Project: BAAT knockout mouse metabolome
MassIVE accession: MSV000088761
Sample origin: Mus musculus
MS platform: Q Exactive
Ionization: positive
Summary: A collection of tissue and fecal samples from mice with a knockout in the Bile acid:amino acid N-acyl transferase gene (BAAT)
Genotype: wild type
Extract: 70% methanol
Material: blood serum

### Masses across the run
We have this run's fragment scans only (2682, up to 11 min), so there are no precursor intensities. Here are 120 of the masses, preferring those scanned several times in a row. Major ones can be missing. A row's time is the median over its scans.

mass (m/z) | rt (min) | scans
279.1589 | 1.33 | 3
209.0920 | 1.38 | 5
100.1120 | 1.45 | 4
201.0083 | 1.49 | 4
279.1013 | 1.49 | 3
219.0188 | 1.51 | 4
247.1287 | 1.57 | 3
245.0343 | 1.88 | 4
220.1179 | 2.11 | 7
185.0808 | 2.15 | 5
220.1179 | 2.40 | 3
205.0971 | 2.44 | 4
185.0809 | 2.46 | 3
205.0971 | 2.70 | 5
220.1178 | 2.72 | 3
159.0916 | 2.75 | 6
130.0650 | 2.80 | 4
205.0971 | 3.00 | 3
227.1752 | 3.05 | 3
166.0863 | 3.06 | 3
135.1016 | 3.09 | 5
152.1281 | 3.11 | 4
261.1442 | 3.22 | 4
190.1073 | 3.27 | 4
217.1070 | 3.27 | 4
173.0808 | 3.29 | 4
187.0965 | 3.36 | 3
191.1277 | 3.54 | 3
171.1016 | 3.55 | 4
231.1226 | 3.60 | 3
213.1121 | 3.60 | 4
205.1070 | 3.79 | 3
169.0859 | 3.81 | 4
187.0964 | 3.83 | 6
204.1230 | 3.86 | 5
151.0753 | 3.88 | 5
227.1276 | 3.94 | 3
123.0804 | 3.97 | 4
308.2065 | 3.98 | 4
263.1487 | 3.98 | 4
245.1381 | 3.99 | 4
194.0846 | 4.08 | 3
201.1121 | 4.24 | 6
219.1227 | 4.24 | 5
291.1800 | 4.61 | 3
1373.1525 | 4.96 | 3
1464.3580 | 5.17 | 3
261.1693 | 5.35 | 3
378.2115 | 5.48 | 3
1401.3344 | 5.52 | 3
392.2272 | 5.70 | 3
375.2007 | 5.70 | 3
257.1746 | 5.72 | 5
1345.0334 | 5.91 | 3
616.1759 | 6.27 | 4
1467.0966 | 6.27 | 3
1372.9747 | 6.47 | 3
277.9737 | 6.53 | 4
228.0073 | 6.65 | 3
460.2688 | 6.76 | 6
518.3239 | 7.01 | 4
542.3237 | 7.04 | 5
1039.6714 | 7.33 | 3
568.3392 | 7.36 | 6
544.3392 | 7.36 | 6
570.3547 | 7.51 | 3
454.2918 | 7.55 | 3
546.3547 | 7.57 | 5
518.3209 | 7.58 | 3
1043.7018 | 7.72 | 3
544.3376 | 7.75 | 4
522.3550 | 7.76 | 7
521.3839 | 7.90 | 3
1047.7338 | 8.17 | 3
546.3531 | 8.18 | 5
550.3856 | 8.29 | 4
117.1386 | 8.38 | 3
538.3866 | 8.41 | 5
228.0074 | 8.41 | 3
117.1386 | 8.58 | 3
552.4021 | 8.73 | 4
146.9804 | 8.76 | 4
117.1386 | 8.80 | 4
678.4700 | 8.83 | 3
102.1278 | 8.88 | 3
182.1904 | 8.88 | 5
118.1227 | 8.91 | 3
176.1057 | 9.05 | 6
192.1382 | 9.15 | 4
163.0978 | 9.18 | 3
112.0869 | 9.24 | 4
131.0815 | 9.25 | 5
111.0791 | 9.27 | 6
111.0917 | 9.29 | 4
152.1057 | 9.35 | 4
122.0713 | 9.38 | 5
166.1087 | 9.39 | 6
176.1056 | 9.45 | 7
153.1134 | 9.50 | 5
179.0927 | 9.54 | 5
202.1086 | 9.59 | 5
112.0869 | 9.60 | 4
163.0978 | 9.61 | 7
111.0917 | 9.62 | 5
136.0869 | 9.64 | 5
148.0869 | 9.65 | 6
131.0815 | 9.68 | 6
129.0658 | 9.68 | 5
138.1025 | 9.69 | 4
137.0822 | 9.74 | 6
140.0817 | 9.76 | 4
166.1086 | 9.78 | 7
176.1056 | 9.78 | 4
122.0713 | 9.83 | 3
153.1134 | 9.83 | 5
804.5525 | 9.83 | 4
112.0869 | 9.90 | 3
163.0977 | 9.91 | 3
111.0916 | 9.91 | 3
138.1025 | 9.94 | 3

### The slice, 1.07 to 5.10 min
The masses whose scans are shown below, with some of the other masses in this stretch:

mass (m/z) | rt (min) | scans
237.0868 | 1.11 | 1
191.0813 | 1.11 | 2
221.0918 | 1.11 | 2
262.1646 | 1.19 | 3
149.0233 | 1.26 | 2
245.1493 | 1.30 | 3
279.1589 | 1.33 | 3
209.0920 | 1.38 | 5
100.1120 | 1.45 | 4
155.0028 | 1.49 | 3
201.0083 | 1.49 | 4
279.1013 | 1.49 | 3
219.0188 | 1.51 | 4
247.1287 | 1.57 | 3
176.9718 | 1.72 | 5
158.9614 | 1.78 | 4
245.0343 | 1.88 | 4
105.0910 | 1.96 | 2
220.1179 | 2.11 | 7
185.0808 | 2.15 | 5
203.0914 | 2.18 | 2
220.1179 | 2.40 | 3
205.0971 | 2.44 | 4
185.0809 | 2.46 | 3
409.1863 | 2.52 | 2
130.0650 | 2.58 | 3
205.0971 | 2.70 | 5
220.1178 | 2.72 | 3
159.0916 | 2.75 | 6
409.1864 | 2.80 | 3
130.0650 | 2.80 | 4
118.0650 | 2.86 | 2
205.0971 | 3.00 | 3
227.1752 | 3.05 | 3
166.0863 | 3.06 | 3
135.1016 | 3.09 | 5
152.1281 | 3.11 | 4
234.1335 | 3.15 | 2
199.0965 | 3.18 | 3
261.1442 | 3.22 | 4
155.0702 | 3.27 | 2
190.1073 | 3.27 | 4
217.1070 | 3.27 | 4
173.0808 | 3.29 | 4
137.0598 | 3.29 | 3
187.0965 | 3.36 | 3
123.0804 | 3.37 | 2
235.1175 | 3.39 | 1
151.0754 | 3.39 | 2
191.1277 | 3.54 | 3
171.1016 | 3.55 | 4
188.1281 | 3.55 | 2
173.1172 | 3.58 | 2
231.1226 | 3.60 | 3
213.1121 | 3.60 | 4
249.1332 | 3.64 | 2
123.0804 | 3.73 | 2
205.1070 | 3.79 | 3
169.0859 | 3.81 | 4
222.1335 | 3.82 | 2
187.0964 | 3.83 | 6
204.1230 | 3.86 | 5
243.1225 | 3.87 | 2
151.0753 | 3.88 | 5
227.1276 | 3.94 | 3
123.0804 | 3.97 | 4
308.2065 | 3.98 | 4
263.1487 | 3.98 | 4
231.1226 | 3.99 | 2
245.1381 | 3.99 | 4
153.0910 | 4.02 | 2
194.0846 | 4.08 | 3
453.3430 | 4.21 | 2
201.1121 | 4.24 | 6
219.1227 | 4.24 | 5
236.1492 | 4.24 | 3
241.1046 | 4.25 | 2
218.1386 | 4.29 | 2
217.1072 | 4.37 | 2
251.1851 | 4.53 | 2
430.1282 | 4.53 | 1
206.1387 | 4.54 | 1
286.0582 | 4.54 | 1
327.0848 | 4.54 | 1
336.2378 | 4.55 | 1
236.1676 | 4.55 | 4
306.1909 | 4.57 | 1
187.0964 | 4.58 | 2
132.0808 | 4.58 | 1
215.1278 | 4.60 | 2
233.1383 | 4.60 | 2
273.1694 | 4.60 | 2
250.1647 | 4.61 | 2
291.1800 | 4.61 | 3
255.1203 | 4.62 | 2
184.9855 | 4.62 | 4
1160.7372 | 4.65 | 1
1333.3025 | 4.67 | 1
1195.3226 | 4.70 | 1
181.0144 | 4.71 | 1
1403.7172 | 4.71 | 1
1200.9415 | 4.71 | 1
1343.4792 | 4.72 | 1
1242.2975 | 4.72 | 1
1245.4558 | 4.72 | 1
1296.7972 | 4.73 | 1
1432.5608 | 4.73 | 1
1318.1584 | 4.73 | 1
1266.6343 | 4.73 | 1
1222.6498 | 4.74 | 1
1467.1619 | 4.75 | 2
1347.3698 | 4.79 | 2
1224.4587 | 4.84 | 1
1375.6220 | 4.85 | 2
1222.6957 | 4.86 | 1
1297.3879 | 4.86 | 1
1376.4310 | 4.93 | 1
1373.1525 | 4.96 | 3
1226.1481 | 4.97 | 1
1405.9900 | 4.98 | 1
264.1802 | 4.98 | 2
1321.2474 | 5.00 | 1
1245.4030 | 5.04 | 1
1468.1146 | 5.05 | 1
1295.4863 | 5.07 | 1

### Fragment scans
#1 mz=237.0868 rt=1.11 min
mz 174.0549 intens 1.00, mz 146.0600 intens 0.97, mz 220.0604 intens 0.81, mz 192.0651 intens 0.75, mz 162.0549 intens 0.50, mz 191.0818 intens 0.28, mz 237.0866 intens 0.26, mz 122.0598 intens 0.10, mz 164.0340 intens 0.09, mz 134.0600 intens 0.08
C11H13N2O4+; most likely C11H12N2O4 as [M+H]+. No structure assigned. Confidence 1.00.
Annotated peaks:
122.0598: C7H8NO+
134.0600: C8H8NO+
146.0600: C9H8NO+ (C2H5NO3 lost)
162.0549: C9H8NO2+ (C2H5NO2 lost)
164.0340: C8H6NO3+ (C3H7NO lost)
174.0549: C10H8NO2+ (CH5NO2 lost)
191.0818: C10H11N2O2+ (CH2O2 lost)
192.0651: C10H10NO3+ (CH3NO lost)
220.0604: C11H10NO4+ (NH3 lost)
237.0866: C11H13N2O4+ (precursor)
Possible structures for C11H12N2O4 [M+H]+ (probability):
Formylkynurenine, NC(CC(=O)c1ccccc1NC=O)C(=O)O: 23%
NC(CC1C(=O)Nc2ccc(O)cc21)C(=O)O (in silico): 4%
something else: 73%

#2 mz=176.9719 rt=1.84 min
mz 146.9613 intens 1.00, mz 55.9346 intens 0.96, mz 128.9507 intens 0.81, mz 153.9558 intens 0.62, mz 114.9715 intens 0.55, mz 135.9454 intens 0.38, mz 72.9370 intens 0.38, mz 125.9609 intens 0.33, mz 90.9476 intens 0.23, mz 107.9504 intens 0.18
Likely inorganic or metal-containing ion. Confidence 0.80.

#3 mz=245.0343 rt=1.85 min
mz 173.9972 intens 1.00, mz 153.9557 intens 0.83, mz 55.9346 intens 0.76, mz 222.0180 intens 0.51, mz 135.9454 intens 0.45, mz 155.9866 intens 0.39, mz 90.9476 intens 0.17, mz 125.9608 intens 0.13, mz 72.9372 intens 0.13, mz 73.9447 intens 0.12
Likely inorganic or metal-containing ion. Confidence 0.80.

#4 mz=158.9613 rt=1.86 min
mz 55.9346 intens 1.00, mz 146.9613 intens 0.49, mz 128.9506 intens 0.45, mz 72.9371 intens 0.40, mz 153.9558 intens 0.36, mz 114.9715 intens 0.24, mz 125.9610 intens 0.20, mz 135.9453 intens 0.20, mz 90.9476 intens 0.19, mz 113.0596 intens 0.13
Likely salt cluster ion. Confidence 0.80.

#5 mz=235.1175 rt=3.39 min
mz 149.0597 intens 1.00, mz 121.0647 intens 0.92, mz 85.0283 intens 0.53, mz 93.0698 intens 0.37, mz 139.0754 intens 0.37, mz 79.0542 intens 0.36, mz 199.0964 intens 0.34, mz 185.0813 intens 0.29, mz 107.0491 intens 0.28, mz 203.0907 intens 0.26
C10H19O6+; most likely C10H18O6 as [M+H]+. No structure assigned. Confidence 0.96.
Annotated peaks:
79.0542: C6H7+
85.0283: C4H5O2+
93.0698: C7H9+
107.0491: C7H7O+
121.0647: C8H9O+
139.0754: C8H11O2+
149.0597: C9H9O2+
185.0813: C9H13O4+
199.0964: C10H15O4+ (2 H2O lost)
203.0907: C9H15O5+ (CH4O lost)

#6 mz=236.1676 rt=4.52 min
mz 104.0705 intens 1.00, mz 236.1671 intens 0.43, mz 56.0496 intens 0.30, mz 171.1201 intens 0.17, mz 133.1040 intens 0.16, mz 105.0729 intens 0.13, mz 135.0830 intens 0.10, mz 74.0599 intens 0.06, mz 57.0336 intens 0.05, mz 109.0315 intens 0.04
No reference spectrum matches. Formula candidates: C11H26NO2S+ 0.84. If right, neutral C11H25NO2S, [M+H]+. Under C11H26NO2S+: assigned ions: 171.1201 C10H19S+, 135.0830 C6H15OS+, 133.1040 C7H17S+, 104.0705 C4H10NO2+, 74.0599 C3H8NO+, 57.0336 C3H5O+, 56.0496 C3H6N+.

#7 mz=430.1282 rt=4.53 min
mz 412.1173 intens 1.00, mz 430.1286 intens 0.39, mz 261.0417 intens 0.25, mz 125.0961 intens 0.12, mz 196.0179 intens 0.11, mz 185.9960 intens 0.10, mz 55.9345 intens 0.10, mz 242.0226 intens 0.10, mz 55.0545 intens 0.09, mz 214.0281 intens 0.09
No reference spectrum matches. Formula candidates: C17H24N3O8S+ 0.36. Neutral losses: H2O to 412.1173. Low-mass fragments fit 125.0961 C8H13O+, 55.0545 C4H7+.

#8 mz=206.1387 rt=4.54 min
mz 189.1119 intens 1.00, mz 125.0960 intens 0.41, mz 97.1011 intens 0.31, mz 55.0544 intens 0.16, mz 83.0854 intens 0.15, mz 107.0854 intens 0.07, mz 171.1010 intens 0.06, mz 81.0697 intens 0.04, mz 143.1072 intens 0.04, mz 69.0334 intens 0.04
Likely Azelaic acid, O=C(O)CCCCCCCC(=O)O (C9H16O4, [M+NH4]+). Confidence 0.87.
Annotated peaks:
55.0544: C4H7+
81.0697: C6H9+
83.0854: C6H11+
97.1011: C7H13+
107.0854: C8H11+
125.0960: C8H13O+
171.1010: C9H15O3+ (H2O + NH3 lost)
189.1119: C9H17O4+ (NH3 lost)
Possible structures for C9H16O4 [M+NH4]+ (probability):
Azelaic acid, O=C(O)CCCCCCCC(=O)O: 87%
something else: 13%

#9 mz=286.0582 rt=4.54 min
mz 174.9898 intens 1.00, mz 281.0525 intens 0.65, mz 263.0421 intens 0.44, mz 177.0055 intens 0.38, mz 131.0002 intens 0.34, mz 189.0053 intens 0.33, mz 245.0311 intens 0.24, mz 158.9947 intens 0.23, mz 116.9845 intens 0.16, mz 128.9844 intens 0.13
Probably not a sample metabolite as such: nickel adduct ion, NiC11H18NO4+. Confidence 0.62.

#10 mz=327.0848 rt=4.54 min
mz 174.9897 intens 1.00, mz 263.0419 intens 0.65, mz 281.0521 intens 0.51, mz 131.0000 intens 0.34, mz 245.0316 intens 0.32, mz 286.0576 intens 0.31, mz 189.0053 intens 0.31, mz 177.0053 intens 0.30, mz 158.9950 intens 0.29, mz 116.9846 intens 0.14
Probably not a sample metabolite as such: nickel adduct ion, NiC13H21N2O4+. Confidence 0.56.

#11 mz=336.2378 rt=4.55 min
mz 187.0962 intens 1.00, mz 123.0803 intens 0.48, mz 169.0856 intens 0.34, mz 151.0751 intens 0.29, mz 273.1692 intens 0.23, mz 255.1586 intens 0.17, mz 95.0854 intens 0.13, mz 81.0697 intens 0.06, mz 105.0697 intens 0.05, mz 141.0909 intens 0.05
C16H34NO6+; most likely C16H30O6 as [M+NH4]+. No structure assigned. Confidence 0.86.
Annotated peaks:
81.0697: C6H9+
95.0854: C7H11+
105.0697: C8H9+
123.0803: C8H11O+
141.0909: C8H13O2+
151.0751: C9H11O2+
169.0856: C9H13O3+
255.1586: C14H23O4+
273.1692: C14H25O5+

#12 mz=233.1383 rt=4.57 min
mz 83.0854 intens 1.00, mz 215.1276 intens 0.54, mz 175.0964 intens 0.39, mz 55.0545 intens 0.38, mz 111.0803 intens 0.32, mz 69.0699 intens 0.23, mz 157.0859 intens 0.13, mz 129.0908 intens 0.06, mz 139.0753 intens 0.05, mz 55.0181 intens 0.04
Tentatively 8-(3-hydroxypropoxy)-8-oxooctanoic acid, O=C(O)CCCCCCC(=O)OCCCO or a related isomer (C11H20O5, [M+H]+). Confidence 0.52.
Annotated peaks:
55.0181: C3H3O+
55.0545: C4H7+
69.0699: C5H9+
83.0854: C6H11+
111.0803: C7H11O+
139.0753: C8H11O2+
157.0859: C8H13O3+ (C3H8O2 lost)
175.0964: C8H15O4+ (C3H6O lost)
215.1276: C11H19O4+ (H2O lost)
Possible structures for C11H20O5 [M+H]+ (probability):
8-(3-hydroxypropoxy)-8-oxooctanoic acid, O=C(O)CCCCCCC(=O)OCCCO: 38%
CC(O)COC(=O)CCCCCCC(=O)O (in silico): 4%
something else: 58%

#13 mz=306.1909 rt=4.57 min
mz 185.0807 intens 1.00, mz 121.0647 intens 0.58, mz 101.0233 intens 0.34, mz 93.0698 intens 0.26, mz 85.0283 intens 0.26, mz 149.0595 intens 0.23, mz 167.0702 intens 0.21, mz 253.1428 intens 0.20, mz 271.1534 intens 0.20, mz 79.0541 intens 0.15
C14H28NO6+; most likely C14H24O6 as [M+NH4]+. No structure assigned. Confidence 0.94.
Annotated peaks:
79.0541: C6H7+
85.0283: C4H5O2+
93.0698: C7H9+
101.0233: C4H5O3+
121.0647: C8H9O+
149.0595: C9H9O2+
167.0702: C9H11O3+
253.1428: C14H21O4+ (2 H2O + NH3 lost)
271.1534: C14H23O5+ (H2O + NH3 lost)

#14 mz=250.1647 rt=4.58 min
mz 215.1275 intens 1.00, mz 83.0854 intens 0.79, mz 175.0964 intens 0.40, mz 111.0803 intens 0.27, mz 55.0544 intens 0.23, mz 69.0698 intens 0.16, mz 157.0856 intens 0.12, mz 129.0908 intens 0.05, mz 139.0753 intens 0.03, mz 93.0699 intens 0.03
Comes out with scan 12, and together they fit one molecule, C11H20O5, as [M+H]+ there and [M+NH4]+ here. Tentatively 8-(3-hydroxypropoxy)-8-oxooctanoic acid, O=C(O)CCCCCCC(=O)OCCCO (C11H20O5, [M+NH4]+). Confidence 0.53.
Annotated peaks:
55.0544: C4H7+
69.0698: C5H9+
83.0854: C6H11+
111.0803: C7H11O+
157.0856: C8H13O3+
175.0964: C8H15O4+ (C3H9NO lost)
215.1275: C11H19O4+ (H2O + NH3 lost)
Possible structures for C11H20O5 [M+NH4]+ (probability):
8-(3-hydroxypropoxy)-8-oxooctanoic acid, O=C(O)CCCCCCC(=O)OCCCO: 53%
CC(O)COC(=O)CCCCCCC(=O)O (in silico): 7%
something else: 40%

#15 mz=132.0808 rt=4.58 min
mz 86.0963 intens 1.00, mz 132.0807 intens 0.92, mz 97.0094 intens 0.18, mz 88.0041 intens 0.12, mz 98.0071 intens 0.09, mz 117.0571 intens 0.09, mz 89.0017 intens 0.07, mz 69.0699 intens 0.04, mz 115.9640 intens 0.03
Ion formula probably C9H10N+. May be an in-source fragment. Some main peaks are unassigned, so the spectrum may be mixed.

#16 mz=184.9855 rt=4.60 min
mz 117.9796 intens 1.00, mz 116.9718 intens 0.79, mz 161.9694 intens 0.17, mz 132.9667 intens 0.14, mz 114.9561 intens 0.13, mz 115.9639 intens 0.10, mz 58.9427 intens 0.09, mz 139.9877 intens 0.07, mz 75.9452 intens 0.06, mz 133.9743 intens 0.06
Likely inorganic or metal-containing ion. Confidence 0.80.

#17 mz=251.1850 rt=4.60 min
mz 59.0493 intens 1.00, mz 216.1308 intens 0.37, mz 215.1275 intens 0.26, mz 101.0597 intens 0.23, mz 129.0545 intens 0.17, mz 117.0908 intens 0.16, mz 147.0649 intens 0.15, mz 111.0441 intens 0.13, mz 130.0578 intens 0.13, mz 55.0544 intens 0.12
Tentatively Tetrapropylene glycol, CC(O)COC(C)COC(C)COC(C)CO (C12H26O5, [M+H]+). Confidence 0.57.
Annotated peaks:
55.0544: C4H7+
59.0493: C3H7O+
101.0597: C5H9O2+
111.0441: C6H7O2+
117.0908: C6H13O2+
129.0545: C6H9O3+
Possible structures for C12H26O5 [M+H]+ (probability):
Tetrapropylene glycol, CC(O)COC(C)COC(C)COC(C)CO: 57%
3-[3-[3-(3-hydroxypropoxy)propoxy]propoxy]propan-1-ol, OCCCOCCCOCCCOCCCO: 7%
CC(O)COCC(C)OC(C)COCC(C)O: 6%
something else: 30%

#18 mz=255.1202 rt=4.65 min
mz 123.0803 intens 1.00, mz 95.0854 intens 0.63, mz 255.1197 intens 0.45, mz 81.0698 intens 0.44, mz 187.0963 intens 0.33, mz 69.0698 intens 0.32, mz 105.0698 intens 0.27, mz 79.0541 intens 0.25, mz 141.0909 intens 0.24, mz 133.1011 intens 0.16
Elutes with scan 12, and the two masses fit one molecule, C11H20O5, as [M+H]+ there and [M+Na]+ here. Tentatively 8-(3-hydroxypropoxy)-8-oxooctanoic acid, O=C(O)CCCCCCC(=O)OCCCO or a related isomer (C11H20O5, [M+Na]+). This ion alone may not settle the call. Confidence 0.51.
Annotated peaks:
69.0698: C5H9+
79.0541: C6H7+
81.0698: C6H9+
95.0854: C7H11+
105.0698: C8H9+
123.0803: C8H11O+
133.1011: C10H13+
141.0909: C8H13O2+
187.0963: C9H15O4+ (C2H5NaO lost)
255.1197: C11H20NaO5+ (precursor)

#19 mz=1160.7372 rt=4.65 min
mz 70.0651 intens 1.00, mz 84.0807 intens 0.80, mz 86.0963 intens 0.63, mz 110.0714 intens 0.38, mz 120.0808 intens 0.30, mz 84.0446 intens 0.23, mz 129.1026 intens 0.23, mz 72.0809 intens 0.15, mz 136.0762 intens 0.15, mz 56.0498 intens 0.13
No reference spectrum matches. No confident formula. Low-mass fragments fit 110.0714 C5H8N3+, 86.0963 C5H12N+, 84.0807 C5H10N+, 84.0446 C4H6NO+, 72.0809 C4H10N+, 70.0651 C4H8N+, 56.0498 C3H6N+. Commonly read as 110.0714 (histidine immonium), 86.0963 (leucine or isoleucine immonium), 84.0807 (lysine or pipecolate immonium), though other structures fit.

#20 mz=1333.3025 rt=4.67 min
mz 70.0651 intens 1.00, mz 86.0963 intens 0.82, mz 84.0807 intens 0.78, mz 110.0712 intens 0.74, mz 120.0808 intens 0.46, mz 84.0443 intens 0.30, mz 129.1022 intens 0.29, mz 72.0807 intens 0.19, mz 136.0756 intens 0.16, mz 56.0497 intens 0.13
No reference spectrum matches. No confident formula. Low-mass fragments fit 110.0712 C5H8N3+, 86.0963 C5H12N+, 84.0807 C5H10N+, 84.0443 C4H6NO+, 72.0807 C4H10N+, 70.0651 C4H8N+, 56.0497 C3H6N+. Commonly read as 110.0712 (histidine immonium), 86.0963 (leucine or isoleucine immonium), 84.0807 (lysine or pipecolate immonium), though other structures fit.

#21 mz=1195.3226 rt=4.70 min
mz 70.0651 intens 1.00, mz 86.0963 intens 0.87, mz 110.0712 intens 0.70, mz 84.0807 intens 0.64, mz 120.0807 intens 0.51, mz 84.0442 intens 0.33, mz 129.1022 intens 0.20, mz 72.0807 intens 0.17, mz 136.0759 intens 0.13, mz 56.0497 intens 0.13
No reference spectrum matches. No confident formula. Low-mass fragments fit 110.0712 C5H8N3+, 86.0963 C5H12N+, 84.0807 C5H10N+, 84.0442 C4H6NO+, 72.0807 C4H10N+, 70.0651 C4H8N+, 56.0497 C3H6N+. Commonly read as 110.0712 (histidine immonium), 86.0963 (leucine or isoleucine immonium), 84.0807 (lysine or pipecolate immonium), though other structures fit.

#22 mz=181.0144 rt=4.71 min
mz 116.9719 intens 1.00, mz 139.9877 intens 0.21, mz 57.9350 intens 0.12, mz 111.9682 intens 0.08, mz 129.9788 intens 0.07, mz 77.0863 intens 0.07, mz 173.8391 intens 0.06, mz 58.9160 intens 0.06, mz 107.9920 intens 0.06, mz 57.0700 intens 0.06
Likely inorganic or metal-containing ion. Confidence 0.80.

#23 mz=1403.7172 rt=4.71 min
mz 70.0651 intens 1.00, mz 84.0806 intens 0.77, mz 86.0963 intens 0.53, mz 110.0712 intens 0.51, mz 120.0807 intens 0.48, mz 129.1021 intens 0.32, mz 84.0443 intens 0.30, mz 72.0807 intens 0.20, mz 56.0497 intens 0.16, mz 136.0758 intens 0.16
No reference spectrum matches. No confident formula. Low-mass fragments fit 110.0712 C5H8N3+, 86.0963 C5H12N+, 84.0806 C5H10N+, 84.0443 C4H6NO+, 72.0807 C4H10N+, 70.0651 C4H8N+, 56.0497 C3H6N+. Commonly read as 110.0712 (histidine immonium), 86.0963 (leucine or isoleucine immonium), 84.0806 (lysine or pipecolate immonium), though other structures fit.

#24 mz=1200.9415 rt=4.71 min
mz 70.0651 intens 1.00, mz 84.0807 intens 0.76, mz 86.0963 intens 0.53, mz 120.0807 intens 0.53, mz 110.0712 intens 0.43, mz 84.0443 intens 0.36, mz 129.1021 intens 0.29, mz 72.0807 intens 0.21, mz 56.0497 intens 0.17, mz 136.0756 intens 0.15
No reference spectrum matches. No confident formula. Low-mass fragments fit 110.0712 C5H8N3+, 86.0963 C5H12N+, 84.0807 C5H10N+, 84.0443 C4H6NO+, 72.0807 C4H10N+, 70.0651 C4H8N+, 56.0497 C3H6N+. Commonly read as 110.0712 (histidine immonium), 86.0963 (leucine or isoleucine immonium), 84.0807 (lysine or pipecolate immonium), though other structures fit.

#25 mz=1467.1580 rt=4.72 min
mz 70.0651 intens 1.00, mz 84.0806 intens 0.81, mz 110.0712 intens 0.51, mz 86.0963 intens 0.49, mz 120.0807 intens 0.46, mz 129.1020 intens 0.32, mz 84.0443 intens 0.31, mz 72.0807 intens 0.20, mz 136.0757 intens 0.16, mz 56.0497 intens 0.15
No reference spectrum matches. No confident formula. Low-mass fragments fit 110.0712 C5H8N3+, 86.0963 C5H12N+, 84.0806 C5H10N+, 84.0443 C4H6NO+, 72.0807 C4H10N+, 70.0651 C4H8N+, 56.0497 C3H6N+. Commonly read as 110.0712 (histidine immonium), 86.0963 (leucine or isoleucine immonium), 84.0806 (lysine or pipecolate immonium), though other structures fit.

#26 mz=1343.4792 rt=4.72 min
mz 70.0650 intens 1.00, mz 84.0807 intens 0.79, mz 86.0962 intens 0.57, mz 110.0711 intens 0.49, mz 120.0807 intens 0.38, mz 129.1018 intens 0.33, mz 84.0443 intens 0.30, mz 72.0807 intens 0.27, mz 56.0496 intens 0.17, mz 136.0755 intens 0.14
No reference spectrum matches. No confident formula. Low-mass fragments fit 110.0711 C5H8N3+, 86.0962 C5H12N+, 84.0807 C5H10N+, 84.0443 C4H6NO+, 72.0807 C4H10N+, 70.0650 C4H8N+, 56.0496 C3H6N+. Commonly read as 110.0711 (histidine immonium), 86.0962 (leucine or isoleucine immonium), 84.0807 (lysine or pipecolate immonium), though other structures fit.

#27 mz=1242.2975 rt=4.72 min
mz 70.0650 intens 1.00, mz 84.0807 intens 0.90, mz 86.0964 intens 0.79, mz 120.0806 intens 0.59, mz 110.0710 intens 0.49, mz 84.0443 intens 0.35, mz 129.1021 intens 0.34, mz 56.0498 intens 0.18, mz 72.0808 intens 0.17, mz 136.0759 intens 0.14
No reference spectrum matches. No confident formula. Low-mass fragments fit 110.0710 C5H8N3+, 86.0964 C5H12N+, 84.0807 C5H10N+, 84.0443 C4H6NO+, 72.0808 C4H10N+, 70.0650 C4H8N+, 56.0498 C3H6N+. Commonly read as 110.0710 (histidine immonium), 86.0964 (leucine or isoleucine immonium), 84.0807 (lysine or pipecolate immonium), though other structures fit.

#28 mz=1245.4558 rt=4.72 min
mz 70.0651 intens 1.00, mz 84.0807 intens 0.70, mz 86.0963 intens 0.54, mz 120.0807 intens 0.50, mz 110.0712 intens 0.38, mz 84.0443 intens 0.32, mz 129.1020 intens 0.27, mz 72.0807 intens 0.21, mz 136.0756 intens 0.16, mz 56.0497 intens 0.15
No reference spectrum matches. No confident formula. Low-mass fragments fit 110.0712 C5H8N3+, 86.0963 C5H12N+, 84.0807 C5H10N+, 84.0443 C4H6NO+, 72.0807 C4H10N+, 70.0651 C4H8N+, 56.0497 C3H6N+. Commonly read as 110.0712 (histidine immonium), 86.0963 (leucine or isoleucine immonium), 84.0807 (lysine or pipecolate immonium), though other structures fit.

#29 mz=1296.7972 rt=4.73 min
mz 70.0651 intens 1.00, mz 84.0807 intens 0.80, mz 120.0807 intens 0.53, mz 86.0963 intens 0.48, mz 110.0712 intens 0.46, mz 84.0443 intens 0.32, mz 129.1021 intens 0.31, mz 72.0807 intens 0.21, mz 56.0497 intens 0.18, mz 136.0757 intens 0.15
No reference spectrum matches. No confident formula. Low-mass fragments fit 110.0712 C5H8N3+, 86.0963 C5H12N+, 84.0807 C5H10N+, 84.0443 C4H6NO+, 72.0807 C4H10N+, 70.0651 C4H8N+, 56.0497 C3H6N+. Commonly read as 110.0712 (histidine immonium), 86.0963 (leucine or isoleucine immonium), 84.0807 (lysine or pipecolate immonium), though other structures fit.

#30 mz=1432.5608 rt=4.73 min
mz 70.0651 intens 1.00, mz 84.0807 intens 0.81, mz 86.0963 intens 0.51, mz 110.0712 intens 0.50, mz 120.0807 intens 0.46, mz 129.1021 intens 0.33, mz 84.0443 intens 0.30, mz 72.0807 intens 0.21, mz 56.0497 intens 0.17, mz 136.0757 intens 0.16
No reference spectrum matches. No confident formula. Low-mass fragments fit 110.0712 C5H8N3+, 86.0963 C5H12N+, 84.0807 C5H10N+, 84.0443 C4H6NO+, 72.0807 C4H10N+, 70.0651 C4H8N+, 56.0497 C3H6N+. Commonly read as 110.0712 (histidine immonium), 86.0963 (leucine or isoleucine immonium), 84.0807 (lysine or pipecolate immonium), though other structures fit.

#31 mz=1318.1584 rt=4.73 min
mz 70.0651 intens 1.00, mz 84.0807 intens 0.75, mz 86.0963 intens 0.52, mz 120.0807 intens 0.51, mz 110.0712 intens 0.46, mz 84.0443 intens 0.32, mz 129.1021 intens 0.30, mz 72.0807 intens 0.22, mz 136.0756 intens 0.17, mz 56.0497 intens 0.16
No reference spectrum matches. No confident formula. Low-mass fragments fit 110.0712 C5H8N3+, 86.0963 C5H12N+, 84.0807 C5H10N+, 84.0443 C4H6NO+, 72.0807 C4H10N+, 70.0651 C4H8N+, 56.0497 C3H6N+. Commonly read as 110.0712 (histidine immonium), 86.0963 (leucine or isoleucine immonium), 84.0807 (lysine or pipecolate immonium), though other structures fit.

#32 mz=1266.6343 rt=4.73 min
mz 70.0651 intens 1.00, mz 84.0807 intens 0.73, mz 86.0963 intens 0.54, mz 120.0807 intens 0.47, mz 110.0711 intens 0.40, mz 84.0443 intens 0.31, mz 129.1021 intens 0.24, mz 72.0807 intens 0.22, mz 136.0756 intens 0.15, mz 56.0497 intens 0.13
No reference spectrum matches. No confident formula. Low-mass fragments fit 110.0711 C5H8N3+, 86.0963 C5H12N+, 84.0807 C5H10N+, 84.0443 C4H6NO+, 72.0807 C4H10N+, 70.0651 C4H8N+, 56.0497 C3H6N+. Commonly read as 110.0711 (histidine immonium), 86.0963 (leucine or isoleucine immonium), 84.0807 (lysine or pipecolate immonium), though other structures fit.

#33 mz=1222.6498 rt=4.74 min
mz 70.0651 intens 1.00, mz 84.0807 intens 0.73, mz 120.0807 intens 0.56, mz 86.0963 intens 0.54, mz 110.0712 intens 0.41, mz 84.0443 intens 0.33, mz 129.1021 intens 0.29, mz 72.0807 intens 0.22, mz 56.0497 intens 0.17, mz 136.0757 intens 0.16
C58H88N13O16+; most likely C29H42N6O8 as [2M+NH4]+. No structure assigned. This ion alone may not settle the call. Confidence 0.78.
Annotated peaks:
56.0497: C3H6N+
70.0651: C4H8N+
72.0807: C4H10N+
84.0443: C4H6NO+
84.0807: C5H10N+
86.0963: C5H12N+
110.0712: C5H8N3+

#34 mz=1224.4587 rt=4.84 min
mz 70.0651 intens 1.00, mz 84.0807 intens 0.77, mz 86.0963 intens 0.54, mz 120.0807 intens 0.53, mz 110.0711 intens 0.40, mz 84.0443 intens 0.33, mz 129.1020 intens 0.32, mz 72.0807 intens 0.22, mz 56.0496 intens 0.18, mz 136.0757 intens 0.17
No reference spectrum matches. No confident formula. Low-mass fragments fit 110.0711 C5H8N3+, 86.0963 C5H12N+, 84.0807 C5H10N+, 84.0443 C4H6NO+, 72.0807 C4H10N+, 70.0651 C4H8N+, 56.0496 C3H6N+. Commonly read as 110.0711 (histidine immonium), 86.0963 (leucine or isoleucine immonium), 84.0807 (lysine or pipecolate immonium), though other structures fit.

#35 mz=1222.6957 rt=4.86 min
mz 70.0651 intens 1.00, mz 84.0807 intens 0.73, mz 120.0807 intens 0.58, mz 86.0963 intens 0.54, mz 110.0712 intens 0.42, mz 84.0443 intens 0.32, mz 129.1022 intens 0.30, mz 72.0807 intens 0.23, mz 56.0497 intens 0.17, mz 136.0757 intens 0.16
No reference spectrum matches. No confident formula. Low-mass fragments fit 110.0712 C5H8N3+, 86.0963 C5H12N+, 84.0807 C5H10N+, 84.0443 C4H6NO+, 72.0807 C4H10N+, 70.0651 C4H8N+, 56.0497 C3H6N+. Commonly read as 110.0712 (histidine immonium), 86.0963 (leucine or isoleucine immonium), 84.0807 (lysine or pipecolate immonium), though other structures fit.

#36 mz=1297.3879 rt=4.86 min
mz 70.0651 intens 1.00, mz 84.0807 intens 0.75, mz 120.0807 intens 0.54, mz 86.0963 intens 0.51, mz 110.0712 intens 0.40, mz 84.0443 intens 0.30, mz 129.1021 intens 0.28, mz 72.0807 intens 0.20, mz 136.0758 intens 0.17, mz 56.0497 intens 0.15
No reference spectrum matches. No confident formula. Low-mass fragments fit 110.0712 C5H8N3+, 86.0963 C5H12N+, 84.0807 C5H10N+, 84.0443 C4H6NO+, 72.0807 C4H10N+, 70.0651 C4H8N+, 56.0497 C3H6N+. Commonly read as 110.0712 (histidine immonium), 86.0963 (leucine or isoleucine immonium), 84.0807 (lysine or pipecolate immonium), though other structures fit.

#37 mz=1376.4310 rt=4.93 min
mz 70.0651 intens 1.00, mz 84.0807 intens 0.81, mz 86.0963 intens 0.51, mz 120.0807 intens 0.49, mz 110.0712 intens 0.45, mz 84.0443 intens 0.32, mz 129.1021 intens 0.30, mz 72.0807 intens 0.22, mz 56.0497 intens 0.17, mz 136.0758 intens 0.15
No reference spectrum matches. No confident formula. Low-mass fragments fit 110.0712 C5H8N3+, 86.0963 C5H12N+, 84.0807 C5H10N+, 84.0443 C4H6NO+, 72.0807 C4H10N+, 70.0651 C4H8N+, 56.0497 C3H6N+. Commonly read as 110.0712 (histidine immonium), 86.0963 (leucine or isoleucine immonium), 84.0807 (lysine or pipecolate immonium), though other structures fit.

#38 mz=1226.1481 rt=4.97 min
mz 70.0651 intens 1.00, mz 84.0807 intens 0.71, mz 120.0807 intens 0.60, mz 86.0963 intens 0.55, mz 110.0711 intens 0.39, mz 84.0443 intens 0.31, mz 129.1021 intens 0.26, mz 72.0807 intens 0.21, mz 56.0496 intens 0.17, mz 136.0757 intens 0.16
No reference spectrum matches. No confident formula. Low-mass fragments fit 110.0711 C5H8N3+, 86.0963 C5H12N+, 84.0807 C5H10N+, 84.0443 C4H6NO+, 72.0807 C4H10N+, 70.0651 C4H8N+, 56.0496 C3H6N+. Commonly read as 110.0711 (histidine immonium), 86.0963 (leucine or isoleucine immonium), 84.0807 (lysine or pipecolate immonium), though other structures fit.

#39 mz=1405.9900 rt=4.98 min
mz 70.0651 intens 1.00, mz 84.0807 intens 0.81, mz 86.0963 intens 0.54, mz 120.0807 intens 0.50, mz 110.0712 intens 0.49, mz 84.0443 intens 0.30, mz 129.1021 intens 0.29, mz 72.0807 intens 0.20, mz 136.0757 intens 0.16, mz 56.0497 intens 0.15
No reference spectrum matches. No confident formula. Low-mass fragments fit 110.0712 C5H8N3+, 86.0963 C5H12N+, 84.0807 C5H10N+, 84.0443 C4H6NO+, 72.0807 C4H10N+, 70.0651 C4H8N+, 56.0497 C3H6N+. Commonly read as 110.0712 (histidine immonium), 86.0963 (leucine or isoleucine immonium), 84.0807 (lysine or pipecolate immonium), though other structures fit.

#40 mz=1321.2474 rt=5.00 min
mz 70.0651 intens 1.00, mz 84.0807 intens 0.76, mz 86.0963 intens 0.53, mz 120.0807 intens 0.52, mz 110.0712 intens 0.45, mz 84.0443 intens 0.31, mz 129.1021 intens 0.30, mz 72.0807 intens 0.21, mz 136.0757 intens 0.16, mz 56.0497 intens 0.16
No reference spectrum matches. No confident formula. Low-mass fragments fit 110.0712 C5H8N3+, 86.0963 C5H12N+, 84.0807 C5H10N+, 84.0443 C4H6NO+, 72.0807 C4H10N+, 70.0651 C4H8N+, 56.0497 C3H6N+. Commonly read as 110.0712 (histidine immonium), 86.0963 (leucine or isoleucine immonium), 84.0807 (lysine or pipecolate immonium), though other structures fit.

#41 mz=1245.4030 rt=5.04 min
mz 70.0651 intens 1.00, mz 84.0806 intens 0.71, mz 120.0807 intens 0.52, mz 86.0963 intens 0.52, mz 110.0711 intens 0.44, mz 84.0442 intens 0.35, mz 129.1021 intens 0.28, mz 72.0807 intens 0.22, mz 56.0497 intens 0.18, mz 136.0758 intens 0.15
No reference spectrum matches. No confident formula. Low-mass fragments fit 110.0711 C5H8N3+, 86.0963 C5H12N+, 84.0806 C5H10N+, 84.0442 C4H6NO+, 72.0807 C4H10N+, 70.0651 C4H8N+, 56.0497 C3H6N+. Commonly read as 110.0711 (histidine immonium), 86.0963 (leucine or isoleucine immonium), 84.0806 (lysine or pipecolate immonium), though other structures fit.

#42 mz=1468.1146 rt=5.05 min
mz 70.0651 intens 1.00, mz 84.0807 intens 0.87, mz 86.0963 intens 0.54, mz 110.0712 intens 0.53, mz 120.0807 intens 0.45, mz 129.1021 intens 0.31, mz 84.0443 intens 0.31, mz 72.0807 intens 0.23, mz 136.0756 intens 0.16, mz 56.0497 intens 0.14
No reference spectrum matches. No confident formula. Low-mass fragments fit 110.0712 C5H8N3+, 86.0963 C5H12N+, 84.0807 C5H10N+, 84.0443 C4H6NO+, 72.0807 C4H10N+, 70.0651 C4H8N+, 56.0497 C3H6N+. Commonly read as 110.0712 (histidine immonium), 86.0963 (leucine or isoleucine immonium), 84.0807 (lysine or pipecolate immonium), though other structures fit.

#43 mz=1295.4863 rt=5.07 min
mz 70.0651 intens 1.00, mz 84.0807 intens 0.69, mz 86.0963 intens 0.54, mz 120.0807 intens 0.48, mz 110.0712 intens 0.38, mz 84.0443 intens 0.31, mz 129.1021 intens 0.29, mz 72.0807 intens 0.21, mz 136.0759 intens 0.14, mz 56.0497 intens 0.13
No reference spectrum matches. No confident formula. Low-mass fragments fit 110.0712 C5H8N3+, 86.0963 C5H12N+, 84.0807 C5H10N+, 84.0443 C4H6NO+, 72.0807 C4H10N+, 70.0651 C4H8N+, 56.0497 C3H6N+. Commonly read as 110.0712 (histidine immonium), 86.0963 (leucine or isoleucine immonium), 84.0807 (lysine or pipecolate immonium), though other structures fit.

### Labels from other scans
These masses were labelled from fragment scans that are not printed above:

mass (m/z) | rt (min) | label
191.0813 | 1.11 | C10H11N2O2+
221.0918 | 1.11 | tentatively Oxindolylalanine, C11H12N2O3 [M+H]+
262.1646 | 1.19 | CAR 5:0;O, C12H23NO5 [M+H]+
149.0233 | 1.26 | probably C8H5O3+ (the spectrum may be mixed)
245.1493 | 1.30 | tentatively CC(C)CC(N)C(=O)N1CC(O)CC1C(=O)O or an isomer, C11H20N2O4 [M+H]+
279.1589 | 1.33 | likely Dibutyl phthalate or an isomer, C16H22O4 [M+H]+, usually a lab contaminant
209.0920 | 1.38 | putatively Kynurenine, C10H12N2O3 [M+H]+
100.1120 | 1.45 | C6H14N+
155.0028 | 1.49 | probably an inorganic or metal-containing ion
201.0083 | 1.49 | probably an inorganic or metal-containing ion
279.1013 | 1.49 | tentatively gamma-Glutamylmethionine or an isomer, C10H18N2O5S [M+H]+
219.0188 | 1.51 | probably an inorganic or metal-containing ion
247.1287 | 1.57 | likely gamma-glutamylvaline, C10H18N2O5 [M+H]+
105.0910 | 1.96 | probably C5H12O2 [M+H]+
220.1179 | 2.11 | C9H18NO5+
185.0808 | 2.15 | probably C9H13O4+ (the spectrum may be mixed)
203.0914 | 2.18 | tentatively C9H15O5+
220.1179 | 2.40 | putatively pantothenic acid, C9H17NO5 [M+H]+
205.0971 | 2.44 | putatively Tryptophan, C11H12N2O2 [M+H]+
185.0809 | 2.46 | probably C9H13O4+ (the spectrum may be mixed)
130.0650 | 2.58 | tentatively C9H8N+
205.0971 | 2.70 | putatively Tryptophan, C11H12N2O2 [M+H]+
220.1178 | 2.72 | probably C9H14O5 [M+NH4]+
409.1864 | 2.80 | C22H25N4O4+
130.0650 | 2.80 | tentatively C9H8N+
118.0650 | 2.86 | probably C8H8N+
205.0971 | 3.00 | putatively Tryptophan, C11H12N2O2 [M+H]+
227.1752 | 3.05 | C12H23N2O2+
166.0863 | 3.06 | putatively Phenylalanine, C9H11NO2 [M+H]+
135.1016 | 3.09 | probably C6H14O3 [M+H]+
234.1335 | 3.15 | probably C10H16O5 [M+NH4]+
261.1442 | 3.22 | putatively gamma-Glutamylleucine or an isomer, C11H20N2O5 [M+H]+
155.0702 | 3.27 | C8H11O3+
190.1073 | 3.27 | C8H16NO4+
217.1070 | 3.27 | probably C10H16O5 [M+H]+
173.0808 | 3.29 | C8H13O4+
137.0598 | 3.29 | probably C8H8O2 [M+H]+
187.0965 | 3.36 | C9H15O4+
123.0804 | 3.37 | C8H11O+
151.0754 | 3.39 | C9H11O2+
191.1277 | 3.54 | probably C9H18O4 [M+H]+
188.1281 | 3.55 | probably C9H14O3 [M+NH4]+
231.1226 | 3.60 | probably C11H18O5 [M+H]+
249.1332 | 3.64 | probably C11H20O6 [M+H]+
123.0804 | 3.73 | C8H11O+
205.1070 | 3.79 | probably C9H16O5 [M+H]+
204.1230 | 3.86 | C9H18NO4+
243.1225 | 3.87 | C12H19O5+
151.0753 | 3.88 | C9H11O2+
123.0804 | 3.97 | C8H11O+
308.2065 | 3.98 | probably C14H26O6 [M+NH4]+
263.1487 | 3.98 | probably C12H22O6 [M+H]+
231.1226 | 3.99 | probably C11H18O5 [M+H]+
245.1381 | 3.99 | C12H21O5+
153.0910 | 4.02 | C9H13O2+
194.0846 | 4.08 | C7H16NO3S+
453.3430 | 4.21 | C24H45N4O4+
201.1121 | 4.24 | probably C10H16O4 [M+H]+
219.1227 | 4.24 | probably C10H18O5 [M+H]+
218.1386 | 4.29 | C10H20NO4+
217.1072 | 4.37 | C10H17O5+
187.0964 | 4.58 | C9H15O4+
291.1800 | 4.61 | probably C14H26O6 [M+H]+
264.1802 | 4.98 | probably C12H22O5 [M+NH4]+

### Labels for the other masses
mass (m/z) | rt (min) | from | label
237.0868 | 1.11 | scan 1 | probably C11H12N2O4 [M+H]+
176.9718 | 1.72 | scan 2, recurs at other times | probably an inorganic or metal-containing ion (perhaps background, or a peak's tail)
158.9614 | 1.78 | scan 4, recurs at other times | probably a salt cluster ion (perhaps background, or a peak's tail)
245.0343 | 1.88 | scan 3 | probably an inorganic or metal-containing ion
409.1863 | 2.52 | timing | probably [2M+H]+ of the molecule that gives 205.0971 (putatively Tryptophan)
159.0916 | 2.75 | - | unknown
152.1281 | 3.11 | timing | probably [M+NH4]+ of the molecule that gives 135.1016 (C6H14O3)
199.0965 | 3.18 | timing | probably [M+H-H2O]+ of the molecule that gives 234.1335 (C10H16O5)
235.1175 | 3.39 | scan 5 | probably C10H18O6 [M+H]+
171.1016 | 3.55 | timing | probably [M+H]+ of the molecule that gives 188.1281 (C9H14O3)
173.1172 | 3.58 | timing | probably [M+H-H2O]+ of the molecule that gives 191.1277 (C9H18O4)
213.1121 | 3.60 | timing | probably [M+H-2H2O]+ of the molecule that gives 249.1332 (C11H20O6)
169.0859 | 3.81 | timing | probably [M+H-2H2O]+ of the molecule that gives 205.1070 (C9H16O5)
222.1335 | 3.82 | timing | probably [M+NH4]+ of the molecule that gives 205.1070 (C9H16O5)
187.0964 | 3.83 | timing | probably [M+H-H2O]+ of the molecule that gives 205.1070 (C9H16O5)
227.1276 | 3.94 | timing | probably [M+H-2H2O]+ of the molecule that gives 263.1487 (C12H22O6)
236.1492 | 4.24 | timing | probably [M+NH4]+ of the molecule that gives 219.1227 (C10H18O5)
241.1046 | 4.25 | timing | probably [M+Na]+ of the molecule that gives 219.1227 (C10H18O5)
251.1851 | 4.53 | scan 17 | tentatively Tetrapropylene glycol, C12H26O5 [M+H]+, usually a lab contaminant
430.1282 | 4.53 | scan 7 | unknown
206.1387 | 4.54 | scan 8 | likely Azelaic acid, C9H16O4 [M+NH4]+
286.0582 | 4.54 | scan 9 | probably a nickel adduct ion
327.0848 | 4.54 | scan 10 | probably a nickel adduct ion
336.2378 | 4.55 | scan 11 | probably C16H30O6 [M+NH4]+
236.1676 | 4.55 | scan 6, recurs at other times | unknown (perhaps background, or a peak's tail)
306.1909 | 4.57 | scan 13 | probably C14H24O6 [M+NH4]+
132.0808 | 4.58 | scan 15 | tentatively C9H10N+ (the spectrum may be mixed)
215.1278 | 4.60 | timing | probably [M+H-H2O]+ of the molecule that gives 233.1383 (tentatively 8-(3-hydroxypropoxy)-8-oxooctanoic acid or an isomer)
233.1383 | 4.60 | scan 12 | tentatively 8-(3-hydroxypropoxy)-8-oxooctanoic acid or an isomer, C11H20O5 [M+H]+
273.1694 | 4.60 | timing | probably [M+H-H2O]+ of the molecule that gives 291.1800 (C14H26O6)
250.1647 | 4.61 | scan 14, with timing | probably [M+NH4]+ of the molecule that gives 233.1383 (tentatively 8-(3-hydroxypropoxy)-8-oxooctanoic acid or an isomer)
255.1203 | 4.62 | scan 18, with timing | probably [M+Na]+ of the molecule that gives 233.1383 (tentatively 8-(3-hydroxypropoxy)-8-oxooctanoic acid or an isomer)
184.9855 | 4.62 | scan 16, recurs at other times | probably an inorganic or metal-containing ion (perhaps background, or a peak's tail)
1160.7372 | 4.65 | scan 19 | unknown
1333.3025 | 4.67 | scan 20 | unknown
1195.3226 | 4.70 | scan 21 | unknown
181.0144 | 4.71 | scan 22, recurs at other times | probably an inorganic or metal-containing ion (perhaps background, or a peak's tail)
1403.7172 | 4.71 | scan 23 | unknown
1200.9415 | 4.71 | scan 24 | unknown
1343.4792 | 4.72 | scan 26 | unknown
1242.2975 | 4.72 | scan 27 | unknown
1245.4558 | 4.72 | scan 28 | unknown
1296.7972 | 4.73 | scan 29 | unknown
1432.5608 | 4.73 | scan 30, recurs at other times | unknown (perhaps background, or a peak's tail)
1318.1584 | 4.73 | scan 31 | unknown
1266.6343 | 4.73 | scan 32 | unknown
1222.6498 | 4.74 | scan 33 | probably C29H42N6O8 [2M+NH4]+
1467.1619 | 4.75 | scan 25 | unknown
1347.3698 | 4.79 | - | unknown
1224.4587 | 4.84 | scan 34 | unknown
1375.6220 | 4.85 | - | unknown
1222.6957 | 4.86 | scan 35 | unknown
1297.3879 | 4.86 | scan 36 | unknown
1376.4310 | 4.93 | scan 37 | unknown
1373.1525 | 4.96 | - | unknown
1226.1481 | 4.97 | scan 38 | unknown
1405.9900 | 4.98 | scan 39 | unknown
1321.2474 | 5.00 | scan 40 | unknown
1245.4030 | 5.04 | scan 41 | unknown
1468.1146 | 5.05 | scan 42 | unknown
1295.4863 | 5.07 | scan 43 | unknown

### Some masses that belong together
- At 2.44 min, 2 masses probably come from one molecule, putatively Tryptophan (C11H12N2O2): 205.0971 [M+H]+ and 409.1863 [2M+H]+.
- At 3.09 min, 2 masses probably come from one molecule, C6H14O3: 135.1016 [M+H]+ and 152.1281 [M+NH4]+.
- At 3.15 min, 2 masses probably come from one molecule, C10H16O5: 234.1335 [M+NH4]+ and 199.0965 [M+H-H2O]+.
- At 3.54 min, 2 masses probably come from one molecule, C9H18O4: 191.1277 [M+H]+ and 173.1172 [M+H-H2O]+.
- At 3.55 min, 2 masses probably come from one molecule, C9H14O3: 188.1281 [M+NH4]+ and 171.1016 [M+H]+.
- At 3.64 min, 2 masses probably come from one molecule, C11H20O6: 249.1332 [M+H]+ and 213.1121 [M+H-2H2O]+.
- At 3.79 min, 4 masses probably come from one molecule, C9H16O5: 205.1070 [M+H]+, 222.1335 [M+NH4]+, 187.0964 [M+H-H2O]+ and 169.0859 [M+H-2H2O]+.
- At 3.98 min, 2 masses probably come from one molecule, C12H22O6: 263.1487 [M+H]+ and 227.1276 [M+H-2H2O]+.
- At 4.24 min, 3 masses probably come from one molecule, C10H18O5: 219.1227 [M+H]+, 241.1046 [M+Na]+ and 236.1492 [M+NH4]+.
- At 4.60 min, 4 masses probably come from one molecule, tentatively 8-(3-hydroxypropoxy)-8-oxooctanoic acid or an isomer (C11H20O5): 233.1383 [M+H]+, 255.1203 [M+Na]+, 250.1647 [M+NH4]+ and 215.1278 [M+H-H2O]+.
- At 4.61 min, 2 masses probably come from one molecule, C14H26O6: 291.1800 [M+H]+ and 273.1694 [M+H-H2O]+.